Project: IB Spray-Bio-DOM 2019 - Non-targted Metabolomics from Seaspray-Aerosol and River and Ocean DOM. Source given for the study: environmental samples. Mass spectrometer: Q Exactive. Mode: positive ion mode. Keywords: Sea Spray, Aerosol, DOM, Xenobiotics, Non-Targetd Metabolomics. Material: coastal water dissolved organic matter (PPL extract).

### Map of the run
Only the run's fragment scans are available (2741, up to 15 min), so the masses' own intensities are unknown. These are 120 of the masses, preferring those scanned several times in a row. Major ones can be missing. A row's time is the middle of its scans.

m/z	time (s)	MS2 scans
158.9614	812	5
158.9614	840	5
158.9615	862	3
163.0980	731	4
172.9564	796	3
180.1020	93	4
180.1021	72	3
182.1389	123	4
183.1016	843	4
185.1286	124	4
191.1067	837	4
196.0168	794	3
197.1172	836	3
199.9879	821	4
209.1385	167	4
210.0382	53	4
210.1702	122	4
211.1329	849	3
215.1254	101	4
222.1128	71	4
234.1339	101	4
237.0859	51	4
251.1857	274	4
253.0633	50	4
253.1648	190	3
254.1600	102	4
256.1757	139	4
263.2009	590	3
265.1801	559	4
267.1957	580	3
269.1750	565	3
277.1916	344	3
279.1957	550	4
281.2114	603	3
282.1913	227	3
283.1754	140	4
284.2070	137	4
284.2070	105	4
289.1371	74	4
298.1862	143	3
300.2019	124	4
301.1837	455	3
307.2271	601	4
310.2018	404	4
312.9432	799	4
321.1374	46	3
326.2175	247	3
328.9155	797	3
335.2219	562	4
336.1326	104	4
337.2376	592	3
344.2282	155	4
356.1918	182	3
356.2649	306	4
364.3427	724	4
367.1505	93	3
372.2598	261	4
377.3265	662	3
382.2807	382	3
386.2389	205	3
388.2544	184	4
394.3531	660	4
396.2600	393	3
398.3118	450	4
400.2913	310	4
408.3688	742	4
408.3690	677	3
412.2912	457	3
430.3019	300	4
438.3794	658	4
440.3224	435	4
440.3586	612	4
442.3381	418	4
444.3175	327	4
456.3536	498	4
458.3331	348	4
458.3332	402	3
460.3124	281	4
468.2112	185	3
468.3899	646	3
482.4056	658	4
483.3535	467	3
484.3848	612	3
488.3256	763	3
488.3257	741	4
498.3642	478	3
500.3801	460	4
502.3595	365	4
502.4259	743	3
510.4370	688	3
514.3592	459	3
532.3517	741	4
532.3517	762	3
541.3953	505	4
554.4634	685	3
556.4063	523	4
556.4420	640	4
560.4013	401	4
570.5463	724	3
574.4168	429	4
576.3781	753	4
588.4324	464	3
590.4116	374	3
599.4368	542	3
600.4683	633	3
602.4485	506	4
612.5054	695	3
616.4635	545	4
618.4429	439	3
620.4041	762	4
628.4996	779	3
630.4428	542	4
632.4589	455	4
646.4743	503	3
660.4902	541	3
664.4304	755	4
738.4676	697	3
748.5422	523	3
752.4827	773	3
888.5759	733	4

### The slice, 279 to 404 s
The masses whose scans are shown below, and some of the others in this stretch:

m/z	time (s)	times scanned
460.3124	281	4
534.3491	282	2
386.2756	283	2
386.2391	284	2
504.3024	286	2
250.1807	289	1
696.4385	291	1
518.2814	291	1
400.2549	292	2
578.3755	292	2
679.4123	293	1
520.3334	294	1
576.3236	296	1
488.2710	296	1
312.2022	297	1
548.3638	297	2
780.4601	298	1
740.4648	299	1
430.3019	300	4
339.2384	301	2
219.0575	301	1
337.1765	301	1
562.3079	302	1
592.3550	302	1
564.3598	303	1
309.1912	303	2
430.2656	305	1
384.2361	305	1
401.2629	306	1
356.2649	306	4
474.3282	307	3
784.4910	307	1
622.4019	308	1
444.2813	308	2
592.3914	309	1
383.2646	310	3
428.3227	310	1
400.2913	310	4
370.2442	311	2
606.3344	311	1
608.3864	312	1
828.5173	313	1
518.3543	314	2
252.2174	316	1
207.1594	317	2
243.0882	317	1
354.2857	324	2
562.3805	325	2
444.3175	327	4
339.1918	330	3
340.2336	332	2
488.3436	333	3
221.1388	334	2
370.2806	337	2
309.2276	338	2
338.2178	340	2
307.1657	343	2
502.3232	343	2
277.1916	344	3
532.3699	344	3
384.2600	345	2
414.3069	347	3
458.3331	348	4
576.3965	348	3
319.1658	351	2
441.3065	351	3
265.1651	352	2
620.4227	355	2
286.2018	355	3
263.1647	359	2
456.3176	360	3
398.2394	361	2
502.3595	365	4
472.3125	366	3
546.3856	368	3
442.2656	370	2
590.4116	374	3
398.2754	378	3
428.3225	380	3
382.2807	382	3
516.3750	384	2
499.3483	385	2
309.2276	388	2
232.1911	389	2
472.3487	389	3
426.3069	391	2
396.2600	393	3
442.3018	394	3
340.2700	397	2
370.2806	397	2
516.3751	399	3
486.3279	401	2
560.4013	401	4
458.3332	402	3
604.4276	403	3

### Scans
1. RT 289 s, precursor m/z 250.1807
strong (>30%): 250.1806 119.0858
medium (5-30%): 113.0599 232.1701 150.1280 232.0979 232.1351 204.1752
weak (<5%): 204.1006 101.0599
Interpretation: Ion C15H24NO2+, likely [M+H]+ of C15H23NO2; structure open.
Peak assignments:
- 101.0599 = C5H9O2+
- 113.0599 = C6H9O2+
- 119.0858 = C9H11+
- 150.1280 = C10H16N+
- 204.1752 = C14H22N+
- 232.1701 = C15H22NO+
- 250.1806 = C15H24NO2+ precursor

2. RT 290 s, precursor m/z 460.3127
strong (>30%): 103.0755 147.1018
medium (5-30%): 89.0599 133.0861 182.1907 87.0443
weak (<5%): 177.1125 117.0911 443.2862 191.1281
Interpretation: [M+NH4]+ of C20H42O10, probably COCCOCCOCCOCCOCCOCCOCCOCCOCCOC. Class: Organooxygen compounds.
Possible structures for C20H42O10 [M+NH4]+ (probability):
- COCCOCCOCCOCCOCCOCCOCCOCCOCCOC: 73%
- not listed: 27%
Peak assignments:
- 87.0443 = C4H7O2+
- 89.0599 = C4H9O2+ (piece *COCCOC)
- 103.0755 = C5H11O2+ (piece *CCOCCOC)
- 147.1018 = C7H15O3+ (piece *CCOCCOCCOC)
- 182.1907 = C12H24N+

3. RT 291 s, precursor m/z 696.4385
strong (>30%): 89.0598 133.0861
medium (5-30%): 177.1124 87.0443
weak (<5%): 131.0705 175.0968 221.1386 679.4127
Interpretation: [M+NH4]+ of C30H62O16, probably HO-PEG15-OH, OCCOCCOCCOCCOCCOCCOCCOCCOCCOCCOCCOCCOCCOCCOCCO.
Possible structures for C30H62O16 [M+NH4]+ (probability):
- HO-PEG15-OH, OCCOCCOCCOCCOCCOCCOCCOCCOCCOCCOCCOCCOCCOCCOCCO: 89%
- not listed: 11%
Peak assignments:
- 87.0443 = C4H7O2+
- 89.0598 = C4H9O2+ (piece *CCOCCO)
- 131.0705 = C6H11O3+
- 177.1124 = C8H17O4+ (piece *CCOCCOCCOCCO)

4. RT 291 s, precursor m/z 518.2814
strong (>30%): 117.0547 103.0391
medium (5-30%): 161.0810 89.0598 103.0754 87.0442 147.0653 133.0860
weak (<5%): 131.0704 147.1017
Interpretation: [M+NH4]+ of C21H40O13; best candidate, uncertain: COC(=O)COCCOCCOCCOCCOCCOCCOCCOCCOCC(=O)O. Class: Carboxylic acids and derivatives.
Possible structures for C21H40O13 [M+NH4]+ (probability):
- COC(=O)COCCOCCOCCOCCOCCOCCOCCOCCOCC(=O)O: 67%
- not listed: 33%
Peak assignments:
- 87.0442 = C4H7O2+
- 89.0598 = C4H9O2+
- 103.0391 = C4H7O3+
- 103.0754 = C5H11O2+
- 117.0547 = C5H9O3+
- 147.0653 = C6H11O4+
- 161.0810 = C7H13O4+

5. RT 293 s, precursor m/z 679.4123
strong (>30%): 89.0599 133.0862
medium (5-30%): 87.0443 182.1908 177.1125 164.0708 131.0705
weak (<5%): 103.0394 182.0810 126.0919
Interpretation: Appears at about the same time as scan 3, and together they fit one molecule, C30H62O16, as [M+NH4]+ there and [M+H]+ here. [M+H]+ of C30H62O16, probably HO-PEG15-OH, OCCOCCOCCOCCOCCOCCOCCOCCOCCOCCOCCOCCOCCOCCOCCO. Class: Organooxygen compounds.
Possible structures for C30H62O16 [M+H]+ (probability):
- HO-PEG15-OH, OCCOCCOCCOCCOCCOCCOCCOCCOCCOCCOCCOCCOCCOCCOCCO: 85%
- not listed: 15%
Peak assignments:
- 87.0443 = C4H7O2+
- 89.0599 = C4H9O2+ (piece *CCOCCO)
- 131.0705 = C6H11O3+
- 177.1125 = C8H17O4+ (piece *CCOCCOCCOCCO)

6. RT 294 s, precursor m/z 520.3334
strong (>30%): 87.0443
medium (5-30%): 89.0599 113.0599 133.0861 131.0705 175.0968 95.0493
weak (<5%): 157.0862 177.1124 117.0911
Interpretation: [M+NH4]+ of C22H46O12, probably undecaethylene glycol, OCCOCCOCCOCCOCCOCCOCCOCCOCCOCCOCCO. Class: Organooxygen compounds.
Possible structures for C22H46O12 [M+NH4]+ (probability):
- undecaethylene glycol, OCCOCCOCCOCCOCCOCCOCCOCCOCCOCCOCCO: 71%
- not listed: 29%
Peak assignments:
- 87.0443 = C4H7O2+
- 89.0599 = C4H9O2+ (piece *CCOCCO)
- 95.0493 = C6H7O+
- 113.0599 = C6H9O2+
- 131.0705 = C6H11O3+
- 157.0862 = C8H13O3+
- 175.0968 = C8H15O4+
- 177.1124 = C8H17O4+ (piece *CCOCCOCCOCCO)

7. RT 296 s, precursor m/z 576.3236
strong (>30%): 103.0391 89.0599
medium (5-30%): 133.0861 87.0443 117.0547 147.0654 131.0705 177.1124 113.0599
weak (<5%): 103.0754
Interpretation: Ion C24H50NO14+, likely [M+NH4]+ of C24H46O14; structure open. Class: Carboxylic acids and derivatives.
Possible structures for C24H46O14 [M+NH4]+ (probability):
- COC(=O)CCOCCOCCOCCOCCOCCOCCOCCOCCOCCOCC(=O)O: 27%
- O=CCOCCOCCOCCOCCOCCOCCOCCOCCOCCOCCOCC(=O)O: 14%
- CC(=O)OCCOCCOCCOCCOCCOCCOCCOCCOCCOCCOCC(=O)O: 14%
- COC(=O)COCCOCCOCCOCCOCCOCCOCCOCCOCCOCC(=O)OC: 4%
- not listed: 41%
Peak assignments:
- 87.0443 = C4H7O2+
- 89.0599 = C4H9O2+
- 103.0391 = C4H7O3+
- 103.0754 = C5H11O2+
- 113.0599 = C6H9O2+
- 117.0547 = C5H9O3+
- 131.0705 = C6H11O3+
- 147.0654 = C6H11O4+
- 177.1124 = C8H17O4+

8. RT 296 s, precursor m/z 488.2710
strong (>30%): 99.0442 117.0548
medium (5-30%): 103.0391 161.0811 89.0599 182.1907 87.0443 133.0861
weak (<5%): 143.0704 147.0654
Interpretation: [M+NH4]+ of C20H38O12; best candidate, uncertain: O=C(O)CCOCCOCCOCCOCCOCCOCCOCCOCCC(=O)O. Class: Carboxylic acids and derivatives.
Possible structures for C20H38O12 [M+NH4]+ (probability):
- O=C(O)CCOCCOCCOCCOCCOCCOCCOCCOCCC(=O)O: 64%
- COC(=O)COCCOCCOCCOCCOCCOCCOCCOCC(=O)OC: 7%
- not listed: 29%
Peak assignments:
- 87.0443 = C4H7O2+
- 89.0599 = C4H9O2+
- 99.0442 = C5H7O2+
- 103.0391 = C4H7O3+
- 117.0548 = C5H9O3+
- 161.0811 = C7H13O4+
- 182.1907 = C12H24N+

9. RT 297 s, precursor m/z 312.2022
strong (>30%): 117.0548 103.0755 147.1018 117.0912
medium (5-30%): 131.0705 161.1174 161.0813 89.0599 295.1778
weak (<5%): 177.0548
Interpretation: Ion C13H30NO7+, likely [M+NH4]+ of C13H26O7; structure open. Class: Carboxylic acids and derivatives.
Possible structures for C13H26O7 [M+NH4]+ (probability):
- CCOCCOCCOCCOCCOCC(=O)OC: 23%
- CCOC(=O)COCCOCCOCCOCCOC: 6%
- not listed: 71%
Peak assignments:
- 89.0599 = C4H9O2+
- 103.0755 = C5H11O2+
- 117.0548 = C5H9O3+
- 117.0912 = C6H13O2+
- 131.0705 = C6H11O3+
- 147.1018 = C7H15O3+
- 161.0813 = C7H13O4+
- 161.1174 = C8H17O3+

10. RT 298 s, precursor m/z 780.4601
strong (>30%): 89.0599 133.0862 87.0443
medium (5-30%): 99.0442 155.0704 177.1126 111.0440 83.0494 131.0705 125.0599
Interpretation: By mass alone: 155.0704 C8H11O3+, 131.0705 C6H11O3+, 125.0599 C7H9O2+, 111.0440 C6H7O2+, 99.0442 C5H7O2+, 89.0599 C4H9O2+, 87.0443 C4H7O2+, 83.0494 C5H7O+. Formula: undetermined. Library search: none.

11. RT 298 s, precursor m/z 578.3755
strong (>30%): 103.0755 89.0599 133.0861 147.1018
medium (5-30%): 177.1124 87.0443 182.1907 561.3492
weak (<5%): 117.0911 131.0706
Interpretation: [M+NH4]+ of C25H52O13, probably COCCOCCOCCOCCOCCOCCOCCOCCOCCOCCOCCOCCO. Class: Organooxygen compounds.
Possible structures for C25H52O13 [M+NH4]+ (probability):
- COCCOCCOCCOCCOCCOCCOCCOCCOCCOCCOCCOCCO: 70%
- not listed: 30%
Peak assignments:
- 87.0443 = C4H7O2+
- 89.0599 = C4H9O2+
- 103.0755 = C5H11O2+ (piece *CCOCCOC)
- 117.0911 = C6H13O2+
- 147.1018 = C7H15O3+ (piece *CCOCCOCCOC)
- 177.1124 = C8H17O4+
- 182.1907 = C12H24N+
- 561.3492 = C25H53O13+

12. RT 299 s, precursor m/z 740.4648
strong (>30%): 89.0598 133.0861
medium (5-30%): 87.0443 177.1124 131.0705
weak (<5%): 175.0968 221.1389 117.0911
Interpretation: [M+NH4]+ of C32H66O17, probably HO-PEG16-OH, OCCOCCOCCOCCOCCOCCOCCOCCOCCOCCOCCOCCOCCOCCOCCOCCO. Class: Organooxygen compounds.
Possible structures for C32H66O17 [M+NH4]+ (probability):
- HO-PEG16-OH, OCCOCCOCCOCCOCCOCCOCCOCCOCCOCCOCCOCCOCCOCCOCCOCCO: 84%
- not listed: 16%
Peak assignments:
- 87.0443 = C4H7O2+
- 89.0598 = C4H9O2+ (piece *CCOCCO)
- 131.0705 = C6H11O3+
- 177.1124 = C8H17O4+ (piece *CCOCCOCCOCCO)

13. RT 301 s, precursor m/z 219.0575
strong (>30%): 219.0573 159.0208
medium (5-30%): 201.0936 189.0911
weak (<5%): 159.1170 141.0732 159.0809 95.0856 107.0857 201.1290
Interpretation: The ion is C12H12O2P+.

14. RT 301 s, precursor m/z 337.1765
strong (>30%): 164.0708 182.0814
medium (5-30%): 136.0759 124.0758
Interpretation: Ion C17H25N2O5+, likely [M+H]+ of C17H24N2O5; structure open. A better scan would help confirm this.
Peak assignments:
- 124.0758 = C7H10NO+
- 136.0759 = C8H10NO+
- 164.0708 = C9H10NO2+
- 182.0814 = C9H12NO3+

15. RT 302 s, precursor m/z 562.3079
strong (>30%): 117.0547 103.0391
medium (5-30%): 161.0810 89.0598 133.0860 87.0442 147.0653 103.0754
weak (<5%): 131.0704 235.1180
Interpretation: [M+NH4]+ of C23H44O14; best candidate, uncertain: COC(=O)COCCOCCOCCOCCOCCOCCOCCOCCOCCOCC(=O)O. Class: Carboxylic acids and derivatives.
Possible structures for C23H44O14 [M+NH4]+ (probability):
- COC(=O)COCCOCCOCCOCCOCCOCCOCCOCCOCCOCC(=O)O: 63%
- not listed: 37%
Peak assignments:
- 87.0442 = C4H7O2+
- 89.0598 = C4H9O2+
- 103.0391 = C4H7O3+
- 103.0754 = C5H11O2+
- 117.0547 = C5H9O3+
- 147.0653 = C6H11O4+
- 161.0810 = C7H13O4+

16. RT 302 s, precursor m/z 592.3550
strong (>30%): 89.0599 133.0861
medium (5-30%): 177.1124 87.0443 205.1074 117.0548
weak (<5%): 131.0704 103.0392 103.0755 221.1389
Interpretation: Ion C25H54NO14+, likely [M+NH4]+ of C25H50O14; structure open. Class: Carboxylic acids and derivatives.
Possible structures for C25H50O14 [M+NH4]+ (probability):
- O=C(O)CCOCCOCCOCCOCCOCCOCCOCCOCCOCCOCCOCCO: 13%
- O=COCCOCCOCCOCCOCCOCCOCCOCCOCCOCCOCCOCCO (in silico): 12%
- COC(=O)COCCOCCOCCOCCOCCOCCOCCOCCOCCOCCOCCO: 9%
- not listed: 66%
Peak assignments:
- 87.0443 = C4H7O2+
- 89.0599 = C4H9O2+
- 103.0392 = C4H7O3+
- 117.0548 = C5H9O3+
- 131.0704 = C6H11O3+
- 177.1124 = C8H17O4+
- 205.1074 = C9H17O5+

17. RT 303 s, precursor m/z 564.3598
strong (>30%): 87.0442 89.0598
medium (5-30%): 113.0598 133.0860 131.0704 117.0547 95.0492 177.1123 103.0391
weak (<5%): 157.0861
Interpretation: [M+NH4]+ of C24H50O13, probably dodecaethylene glycol, OCCOCCOCCOCCOCCOCCOCCOCCOCCOCCOCCOCCO. Class: Organooxygen compounds.
Possible structures for C24H50O13 [M+NH4]+ (probability):
- dodecaethylene glycol, OCCOCCOCCOCCOCCOCCOCCOCCOCCOCCOCCOCCO: 86%
- not listed: 14%
Peak assignments:
- 87.0442 = C4H7O2+
- 89.0598 = C4H9O2+ (piece *CCOCCO)
- 95.0492 = C6H7O+
- 103.0391 = C4H7O3+
- 113.0598 = C6H9O2+
- 117.0547 = C5H9O3+
- 131.0704 = C6H11O3+
- 157.0861 = C8H13O3+
- 177.1123 = C8H17O4+ (piece *CCOCCOCCOCCO)

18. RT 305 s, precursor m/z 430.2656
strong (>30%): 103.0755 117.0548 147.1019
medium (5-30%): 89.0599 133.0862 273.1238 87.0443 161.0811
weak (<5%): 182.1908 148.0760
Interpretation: [M+NH4]+ of C18H36O10; best candidate, uncertain: COCCOCCOCCOCCOCCOCCOCCOCC(=O)OC.
Possible structures for C18H36O10 [M+NH4]+ (probability):
- COCCOCCOCCOCCOCCOCCOCCOCC(=O)OC: 65%
- COCCOCCOCCOCCOCCOCCOCCOCCC(=O)O: 5%
- not listed: 30%
Peak assignments:
- 87.0443 = C4H7O2+
- 89.0599 = C4H9O2+
- 103.0755 = C5H11O2+
- 117.0548 = C5H9O3+
- 147.1019 = C7H15O3+
- 161.0811 = C7H13O4+
- 182.1908 = C12H24N+

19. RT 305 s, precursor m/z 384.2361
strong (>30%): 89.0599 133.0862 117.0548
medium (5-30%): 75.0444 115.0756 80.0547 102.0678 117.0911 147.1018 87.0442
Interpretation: By mass alone: 147.1018 C7H15O3+, 117.0911 C6H13O2+, 117.0548 C5H9O3+, 115.0756 C6H11O2+, 89.0599 C4H9O2+, 87.0442 C4H7O2+, 75.0444 C3H7O2+. Ranked ion formulas (unconfirmed): C18H35NNaO6+ 0.11. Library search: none.

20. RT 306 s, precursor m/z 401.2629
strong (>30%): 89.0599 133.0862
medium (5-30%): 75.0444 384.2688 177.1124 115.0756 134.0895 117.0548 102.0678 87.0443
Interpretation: By mass alone: 117.0548 C5H9O3+, 115.0756 C6H11O2+, 89.0599 C4H9O2+, 87.0443 C4H7O2+, 75.0444 C3H7O2+. Formula: undetermined. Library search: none.

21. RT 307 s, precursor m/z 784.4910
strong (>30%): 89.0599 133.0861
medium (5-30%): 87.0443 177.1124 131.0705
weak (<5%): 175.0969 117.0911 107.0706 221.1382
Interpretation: [M+NH4]+ of C34H70O18, probably HO-PEG17-OH, OCCOCCOCCOCCOCCOCCOCCOCCOCCOCCOCCOCCOCCOCCOCCOCCOCCO. Class: Organooxygen compounds.
Possible structures for C34H70O18 [M+NH4]+ (probability):
- HO-PEG17-OH, OCCOCCOCCOCCOCCOCCOCCOCCOCCOCCOCCOCCOCCOCCOCCOCCOCCO: 87%
- not listed: 13%
Peak assignments:
- 87.0443 = C4H7O2+
- 89.0599 = C4H9O2+ (piece *CCOCCO)
- 131.0705 = C6H11O3+
- 177.1124 = C8H17O4+ (piece *CCOCCOCCOCCO)

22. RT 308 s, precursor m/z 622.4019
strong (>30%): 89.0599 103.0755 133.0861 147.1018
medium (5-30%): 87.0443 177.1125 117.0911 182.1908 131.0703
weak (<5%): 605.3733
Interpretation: [M+NH4]+ of C27H56O14; best candidate, uncertain: COCCOCCOCCOCCOCCOCCOCCOCCOCCOCCOCCOCCOCCO. Class: Organooxygen compounds.
Possible structures for C27H56O14 [M+NH4]+ (probability):
- COCCOCCOCCOCCOCCOCCOCCOCCOCCOCCOCCOCCOCCO: 64%
- not listed: 36%
Peak assignments:
- 87.0443 = C4H7O2+
- 89.0599 = C4H9O2+
- 103.0755 = C5H11O2+
- 117.0911 = C6H13O2+
- 131.0703 = C6H11O3+
- 147.1018 = C7H15O3+
- 177.1125 = C8H17O4+
- 182.1908 = C12H24N+
- 605.3733 = C27H57O14+

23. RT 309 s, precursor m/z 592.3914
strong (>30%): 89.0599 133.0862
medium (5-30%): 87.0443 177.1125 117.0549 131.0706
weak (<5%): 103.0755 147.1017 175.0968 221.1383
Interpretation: Ion C26H58NO13+, likely [M+NH4]+ of C26H54O13; structure open.
Possible structures for C26H54O13 [M+NH4]+ (probability):
- CCOCCOCCOCCOCCOCCOCCOCCOCCOCCOCCOCCOCCO: 43%
- OCCOCCOCCOCCOCCOCCCCOCCOCCOCCOCCOCCOCCO: 5%
- not listed: 52%
Peak assignments:
- 87.0443 = C4H7O2+
- 89.0599 = C4H9O2+
- 103.0755 = C5H11O2+
- 117.0549 = C5H9O3+
- 131.0706 = C6H11O3+
- 177.1125 = C8H17O4+

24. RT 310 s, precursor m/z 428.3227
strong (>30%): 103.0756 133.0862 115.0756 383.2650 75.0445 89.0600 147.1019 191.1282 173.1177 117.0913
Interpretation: Best ion formula, uncertain: C20H46NO8+. The call may need more than this one scan.
Peak assignments:
- 75.0445 = C3H7O2+
- 89.0600 = C4H9O2+
- 103.0756 = C5H11O2+
- 115.0756 = C6H11O2+
- 117.0913 = C6H13O2+
- 147.1019 = C7H15O3+
- 173.1177 = C9H17O3+
- 191.1282 = C9H19O4+
- 383.2650 = C18H39O8+

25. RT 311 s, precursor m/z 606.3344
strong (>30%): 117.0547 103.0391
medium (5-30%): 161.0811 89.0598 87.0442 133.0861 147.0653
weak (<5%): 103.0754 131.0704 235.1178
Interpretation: [M+NH4]+ of C25H48O15, probably COC(=O)COCCOCCOCCOCCOCCOCCOCCOCCOCCOCCOCC(=O)O.
Possible structures for C25H48O15 [M+NH4]+ (probability):
- COC(=O)COCCOCCOCCOCCOCCOCCOCCOCCOCCOCCOCC(=O)O: 71%
- not listed: 29%
Peak assignments:
- 87.0442 = C4H7O2+
- 89.0598 = C4H9O2+
- 103.0391 = C4H7O3+
- 103.0754 = C5H11O2+
- 117.0547 = C5H9O3+ (piece *CCOCC(=O)OC)
- 147.0653 = C6H11O4+
- 161.0811 = C7H13O4+ (piece *CCOCCOCC(=O)OC)

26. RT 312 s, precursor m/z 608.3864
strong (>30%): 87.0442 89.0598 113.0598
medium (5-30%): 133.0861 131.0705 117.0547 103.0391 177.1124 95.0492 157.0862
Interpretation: [M+NH4]+ of C26H54O14, probably HO-PEG13-OH, OCCOCCOCCOCCOCCOCCOCCOCCOCCOCCOCCOCCOCCO.
Possible structures for C26H54O14 [M+NH4]+ (probability):
- HO-PEG13-OH, OCCOCCOCCOCCOCCOCCOCCOCCOCCOCCOCCOCCOCCO: 79%
- not listed: 21%
Peak assignments:
- 87.0442 = C4H7O2+
- 89.0598 = C4H9O2+ (piece *CCOCCO)
- 95.0492 = C6H7O+
- 103.0391 = C4H7O3+
- 113.0598 = C6H9O2+
- 117.0547 = C5H9O3+
- 131.0705 = C6H11O3+
- 157.0862 = C8H13O3+
- 177.1124 = C8H17O4+ (piece *CCOCCOCCOCCO)

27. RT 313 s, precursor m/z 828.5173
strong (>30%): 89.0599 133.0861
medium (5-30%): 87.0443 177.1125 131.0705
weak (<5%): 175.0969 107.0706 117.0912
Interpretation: [M+NH4]+ of C36H74O19, probably OCCOCCOCCOCCOCCOCCOCCOCCOCCOCCOCCOCCOCCOCCOCCOCCOCCOCCO. Class: Organooxygen compounds.
Possible structures for C36H74O19 [M+NH4]+ (probability):
- OCCOCCOCCOCCOCCOCCOCCOCCOCCOCCOCCOCCOCCOCCOCCOCCOCCOCCO: 70%
- not listed: 30%
Peak assignments:
- 87.0443 = C4H7O2+
- 89.0599 = C4H9O2+ (piece *CCOCCO)
- 131.0705 = C6H11O3+
- 177.1125 = C8H17O4+ (piece *CCOCCOCCOCCO)

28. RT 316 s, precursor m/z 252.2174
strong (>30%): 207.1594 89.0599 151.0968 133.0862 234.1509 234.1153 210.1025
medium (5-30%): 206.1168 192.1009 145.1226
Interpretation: Ion C12H30NO4+, likely [M+NH4]+ of C12H26O4; structure open. A better scan would help confirm this.
Peak assignments:
- 89.0599 = C4H9O2+
- 151.0968 = C6H15O4+
- 207.1594 = C10H23O4+

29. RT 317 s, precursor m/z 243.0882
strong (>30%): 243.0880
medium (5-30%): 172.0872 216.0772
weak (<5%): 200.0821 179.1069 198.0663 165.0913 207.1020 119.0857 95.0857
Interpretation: Likely lumichrome, Cc1cc2nc3[nH]c(=O)[nH]c(=O)c3nc2cc1C or a close isomer (C12H10N4O2, [M+H]+).
Peak assignments:
- 119.0857 = C9H11+
- 172.0872 = C10H10N3+
- 198.0663 = C11H8N3O+
- 200.0821 = C11H10N3O+
- 216.0772 = C11H10N3O2+
- 243.0880 = C12H11N4O2+ precursor

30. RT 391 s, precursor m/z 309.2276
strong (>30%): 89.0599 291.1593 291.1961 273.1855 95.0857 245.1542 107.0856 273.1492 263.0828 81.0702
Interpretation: Best ion formula, uncertain: C15H33O6+.
Peak assignments:
- 81.0702 = C6H9+
- 89.0599 = C4H9O2+
- 95.0857 = C7H11+
- 107.0856 = C8H11+

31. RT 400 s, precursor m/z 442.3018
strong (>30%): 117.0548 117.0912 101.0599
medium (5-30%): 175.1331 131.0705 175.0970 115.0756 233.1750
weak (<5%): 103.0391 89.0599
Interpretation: Ion C20H44NO9+, likely [M+NH4]+ of C20H40O9; structure open.
Peak assignments:
- 89.0599 = C4H9O2+
- 101.0599 = C5H9O2+
- 103.0391 = C4H7O3+
- 115.0756 = C6H11O2+
- 117.0548 = C5H9O3+
- 117.0912 = C6H13O2+
- 131.0705 = C6H11O3+
- 175.0970 = C8H15O4+
- 175.1331 = C9H19O3+
- 233.1750 = C12H25O4+

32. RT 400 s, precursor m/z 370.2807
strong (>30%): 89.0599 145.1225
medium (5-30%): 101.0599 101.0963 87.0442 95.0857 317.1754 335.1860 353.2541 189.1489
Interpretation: Ion C17H40NO7+, likely [M+NH4]+ of C17H36O7; structure open. A better scan would help confirm this.
Peak assignments:
- 87.0442 = C4H7O2+
- 89.0599 = C4H9O2+
- 95.0857 = C7H11+
- 101.0599 = C5H9O2+
- 101.0963 = C6H13O+
- 145.1225 = C8H17O2+
- 189.1489 = C10H21O3+
- 353.2541 = C17H37O7+

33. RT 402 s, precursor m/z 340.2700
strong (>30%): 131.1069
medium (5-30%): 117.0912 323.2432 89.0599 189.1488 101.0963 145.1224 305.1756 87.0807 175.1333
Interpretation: Ion C16H38NO6+, likely [M+NH4]+ of C16H34O6; structure open.
Possible structures for C16H34O6 [M+NH4]+ (probability):
- CCCOCCOCCOCCCOCCOCCOCC: 12%
- CCCOCCOCCOCCOCCOCCOCCC: 4%
- not listed: 84%
Peak assignments:
- 87.0807 = C5H11O+
- 89.0599 = C4H9O2+
- 101.0963 = C6H13O+
- 117.0912 = C6H13O2+
- 131.1069 = C7H15O2+
- 145.1224 = C8H17O2+
- 175.1333 = C9H19O3+
- 323.2432 = C16H35O6+

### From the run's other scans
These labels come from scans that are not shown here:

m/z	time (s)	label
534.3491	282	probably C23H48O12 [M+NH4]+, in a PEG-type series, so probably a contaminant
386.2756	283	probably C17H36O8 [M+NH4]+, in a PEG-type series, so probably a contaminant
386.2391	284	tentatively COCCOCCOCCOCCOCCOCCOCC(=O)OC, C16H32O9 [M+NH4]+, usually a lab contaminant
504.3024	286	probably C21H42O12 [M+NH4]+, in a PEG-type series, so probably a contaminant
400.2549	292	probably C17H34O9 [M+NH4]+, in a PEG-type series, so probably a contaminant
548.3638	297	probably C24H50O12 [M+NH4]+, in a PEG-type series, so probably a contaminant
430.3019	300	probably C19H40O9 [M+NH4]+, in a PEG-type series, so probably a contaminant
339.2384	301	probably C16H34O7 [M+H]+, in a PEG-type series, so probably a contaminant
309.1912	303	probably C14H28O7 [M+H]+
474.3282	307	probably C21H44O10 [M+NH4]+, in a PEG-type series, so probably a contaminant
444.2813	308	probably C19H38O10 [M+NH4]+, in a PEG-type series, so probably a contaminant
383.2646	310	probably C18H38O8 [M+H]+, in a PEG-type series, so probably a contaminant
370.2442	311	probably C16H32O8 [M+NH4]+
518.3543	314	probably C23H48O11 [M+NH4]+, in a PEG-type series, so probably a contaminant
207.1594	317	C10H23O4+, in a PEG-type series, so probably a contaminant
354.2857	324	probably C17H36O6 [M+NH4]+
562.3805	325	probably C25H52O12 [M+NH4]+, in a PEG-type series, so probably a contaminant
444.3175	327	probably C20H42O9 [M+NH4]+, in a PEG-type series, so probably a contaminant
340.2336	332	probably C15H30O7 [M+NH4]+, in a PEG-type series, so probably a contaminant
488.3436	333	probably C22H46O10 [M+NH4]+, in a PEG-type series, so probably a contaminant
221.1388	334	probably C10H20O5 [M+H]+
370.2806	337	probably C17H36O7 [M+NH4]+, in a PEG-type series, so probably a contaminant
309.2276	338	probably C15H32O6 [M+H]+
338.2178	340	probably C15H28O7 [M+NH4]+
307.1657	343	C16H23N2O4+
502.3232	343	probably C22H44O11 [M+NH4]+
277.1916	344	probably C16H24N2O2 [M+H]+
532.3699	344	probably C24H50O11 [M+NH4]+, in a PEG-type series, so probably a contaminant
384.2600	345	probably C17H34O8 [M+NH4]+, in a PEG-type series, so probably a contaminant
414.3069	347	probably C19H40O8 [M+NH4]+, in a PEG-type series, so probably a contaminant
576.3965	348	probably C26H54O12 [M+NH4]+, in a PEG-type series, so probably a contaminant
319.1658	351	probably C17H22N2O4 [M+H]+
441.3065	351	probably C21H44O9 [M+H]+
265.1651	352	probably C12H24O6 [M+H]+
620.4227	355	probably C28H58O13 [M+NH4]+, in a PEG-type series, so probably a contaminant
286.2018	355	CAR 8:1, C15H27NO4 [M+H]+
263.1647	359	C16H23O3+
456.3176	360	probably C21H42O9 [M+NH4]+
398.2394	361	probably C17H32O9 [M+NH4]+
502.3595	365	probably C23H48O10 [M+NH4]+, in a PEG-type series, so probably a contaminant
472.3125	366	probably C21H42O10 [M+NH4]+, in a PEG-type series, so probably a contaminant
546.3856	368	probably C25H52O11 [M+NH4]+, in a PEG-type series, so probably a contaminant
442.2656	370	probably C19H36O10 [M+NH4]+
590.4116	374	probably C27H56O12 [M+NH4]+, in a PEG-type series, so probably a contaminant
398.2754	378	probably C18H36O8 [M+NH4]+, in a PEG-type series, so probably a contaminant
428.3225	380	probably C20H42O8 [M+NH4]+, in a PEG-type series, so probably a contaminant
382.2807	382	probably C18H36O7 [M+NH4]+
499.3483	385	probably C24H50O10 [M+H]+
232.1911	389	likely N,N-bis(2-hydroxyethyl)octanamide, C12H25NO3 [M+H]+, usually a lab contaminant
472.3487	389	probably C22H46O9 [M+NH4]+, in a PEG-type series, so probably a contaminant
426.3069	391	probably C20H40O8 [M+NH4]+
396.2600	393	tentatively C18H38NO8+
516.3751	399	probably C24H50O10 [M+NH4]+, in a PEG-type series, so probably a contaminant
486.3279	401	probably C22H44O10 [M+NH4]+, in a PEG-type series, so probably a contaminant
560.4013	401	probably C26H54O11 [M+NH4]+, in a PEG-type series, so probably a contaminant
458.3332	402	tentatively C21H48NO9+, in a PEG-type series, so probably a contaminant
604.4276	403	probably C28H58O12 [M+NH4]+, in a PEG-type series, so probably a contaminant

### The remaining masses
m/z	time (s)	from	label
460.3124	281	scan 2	likely COCCOCCOCCOCCOCCOCCOCCOCCOCCOC, C20H42O10 [M+NH4]+, usually a lab contaminant
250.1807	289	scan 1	probably C15H23NO2 [M+H]+
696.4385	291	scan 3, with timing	probably [M+NH4]+ of the molecule that gives 679.4123 (likely HO-PEG15-OH), usually a lab contaminant
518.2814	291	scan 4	tentatively COC(=O)COCCOCCOCCOCCOCCOCCOCCOCCOCC(=O)O, C21H40O13 [M+NH4]+, usually a lab contaminant
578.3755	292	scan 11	likely COCCOCCOCCOCCOCCOCCOCCOCCOCCOCCOCCOCCO, C25H52O13 [M+NH4]+, usually a lab contaminant
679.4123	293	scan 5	likely HO-PEG15-OH, C30H62O16 [M+H]+, usually a lab contaminant
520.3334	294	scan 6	likely undecaethylene glycol, C22H46O12 [M+NH4]+, usually a lab contaminant
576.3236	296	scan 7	probably C24H46O14 [M+NH4]+
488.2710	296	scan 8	tentatively O=C(O)CCOCCOCCOCCOCCOCCOCCOCCOCCC(=O)O, C20H38O12 [M+NH4]+, usually a lab contaminant
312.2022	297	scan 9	probably C13H26O7 [M+NH4]+, in a PEG-type series, so probably a contaminant
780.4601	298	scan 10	no label
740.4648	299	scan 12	likely HO-PEG16-OH, C32H66O17 [M+NH4]+, usually a lab contaminant
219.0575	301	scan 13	probably C12H12O2P+
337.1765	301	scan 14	probably C17H24N2O5 [M+H]+
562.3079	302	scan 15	tentatively COC(=O)COCCOCCOCCOCCOCCOCCOCCOCCOCCOCC(=O)O, C23H44O14 [M+NH4]+, usually a lab contaminant
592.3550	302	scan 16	probably C25H50O14 [M+NH4]+, in a PEG-type series, so probably a contaminant
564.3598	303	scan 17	likely dodecaethylene glycol, C24H50O13 [M+NH4]+, usually a lab contaminant
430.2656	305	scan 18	tentatively COCCOCCOCCOCCOCCOCCOCCOCC(=O)OC, C18H36O10 [M+NH4]+, usually a lab contaminant
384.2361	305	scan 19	no label
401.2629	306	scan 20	no label
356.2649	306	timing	probably [M+NH4]+ of the molecule that gives 339.2384 (C16H34O7), in a PEG-type series, so probably a contaminant
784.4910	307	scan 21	likely HO-PEG17-OH, C34H70O18 [M+NH4]+, usually a lab contaminant
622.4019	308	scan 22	tentatively COCCOCCOCCOCCOCCOCCOCCOCCOCCOCCOCCOCCOCCO, C27H56O14 [M+NH4]+, usually a lab contaminant
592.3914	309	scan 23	probably C26H54O13 [M+NH4]+, in a PEG-type series, so probably a contaminant
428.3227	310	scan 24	tentatively C20H46NO8+
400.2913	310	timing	probably [M+NH4]+ of the molecule that gives 383.2646 (C18H38O8), in a PEG-type series, so probably a contaminant
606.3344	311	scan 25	likely COC(=O)COCCOCCOCCOCCOCCOCCOCCOCCOCCOCCOCC(=O)O, C25H48O15 [M+NH4]+, usually a lab contaminant
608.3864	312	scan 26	likely HO-PEG13-OH, C26H54O14 [M+NH4]+, usually a lab contaminant
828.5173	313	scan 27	likely OCCOCCOCCOCCOCCOCCOCCOCCOCCOCCOCCOCCOCCOCCOCCOCCOCCOCCO, C36H74O19 [M+NH4]+, usually a lab contaminant
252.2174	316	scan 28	probably C12H26O4 [M+NH4]+
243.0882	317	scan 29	likely lumichrome or an isomer, C12H10N4O2 [M+H]+
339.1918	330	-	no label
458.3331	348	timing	probably [M+NH4]+ of the molecule that gives 441.3065 (C21H44O9)
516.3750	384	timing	probably [M+NH4]+ of the molecule that gives 499.3483 (C24H50O10)
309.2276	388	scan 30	tentatively C15H33O6+
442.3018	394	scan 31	probably C20H40O9 [M+NH4]+, in a PEG-type series, so probably a contaminant
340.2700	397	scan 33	probably C16H34O6 [M+NH4]+
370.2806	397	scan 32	probably C17H36O7 [M+NH4]+, in a PEG-type series, so probably a contaminant

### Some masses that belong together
- At 293 s, 2 masses probably come from one molecule, likely HO-PEG15-OH (C30H62O16), usually a lab contaminant: 679.4123 [M+H]+ and 696.4385 [M+NH4]+.
- At 301 s, 2 masses probably come from one molecule, C16H34O7, in a PEG-type series, so probably a contaminant: 339.2384 [M+H]+ and 356.2649 [M+NH4]+.
- At 310 s, 2 masses probably come from one molecule, C18H38O8, in a PEG-type series, so probably a contaminant: 383.2646 [M+H]+ and 400.2913 [M+NH4]+.
- At 351 s, 2 masses probably come from one molecule, C21H44O9: 441.3065 [M+H]+ and 458.3331 [M+NH4]+.
- At 385 s, 2 masses probably come from one molecule, C24H50O10: 499.3483 [M+H]+ and 516.3750 [M+NH4]+.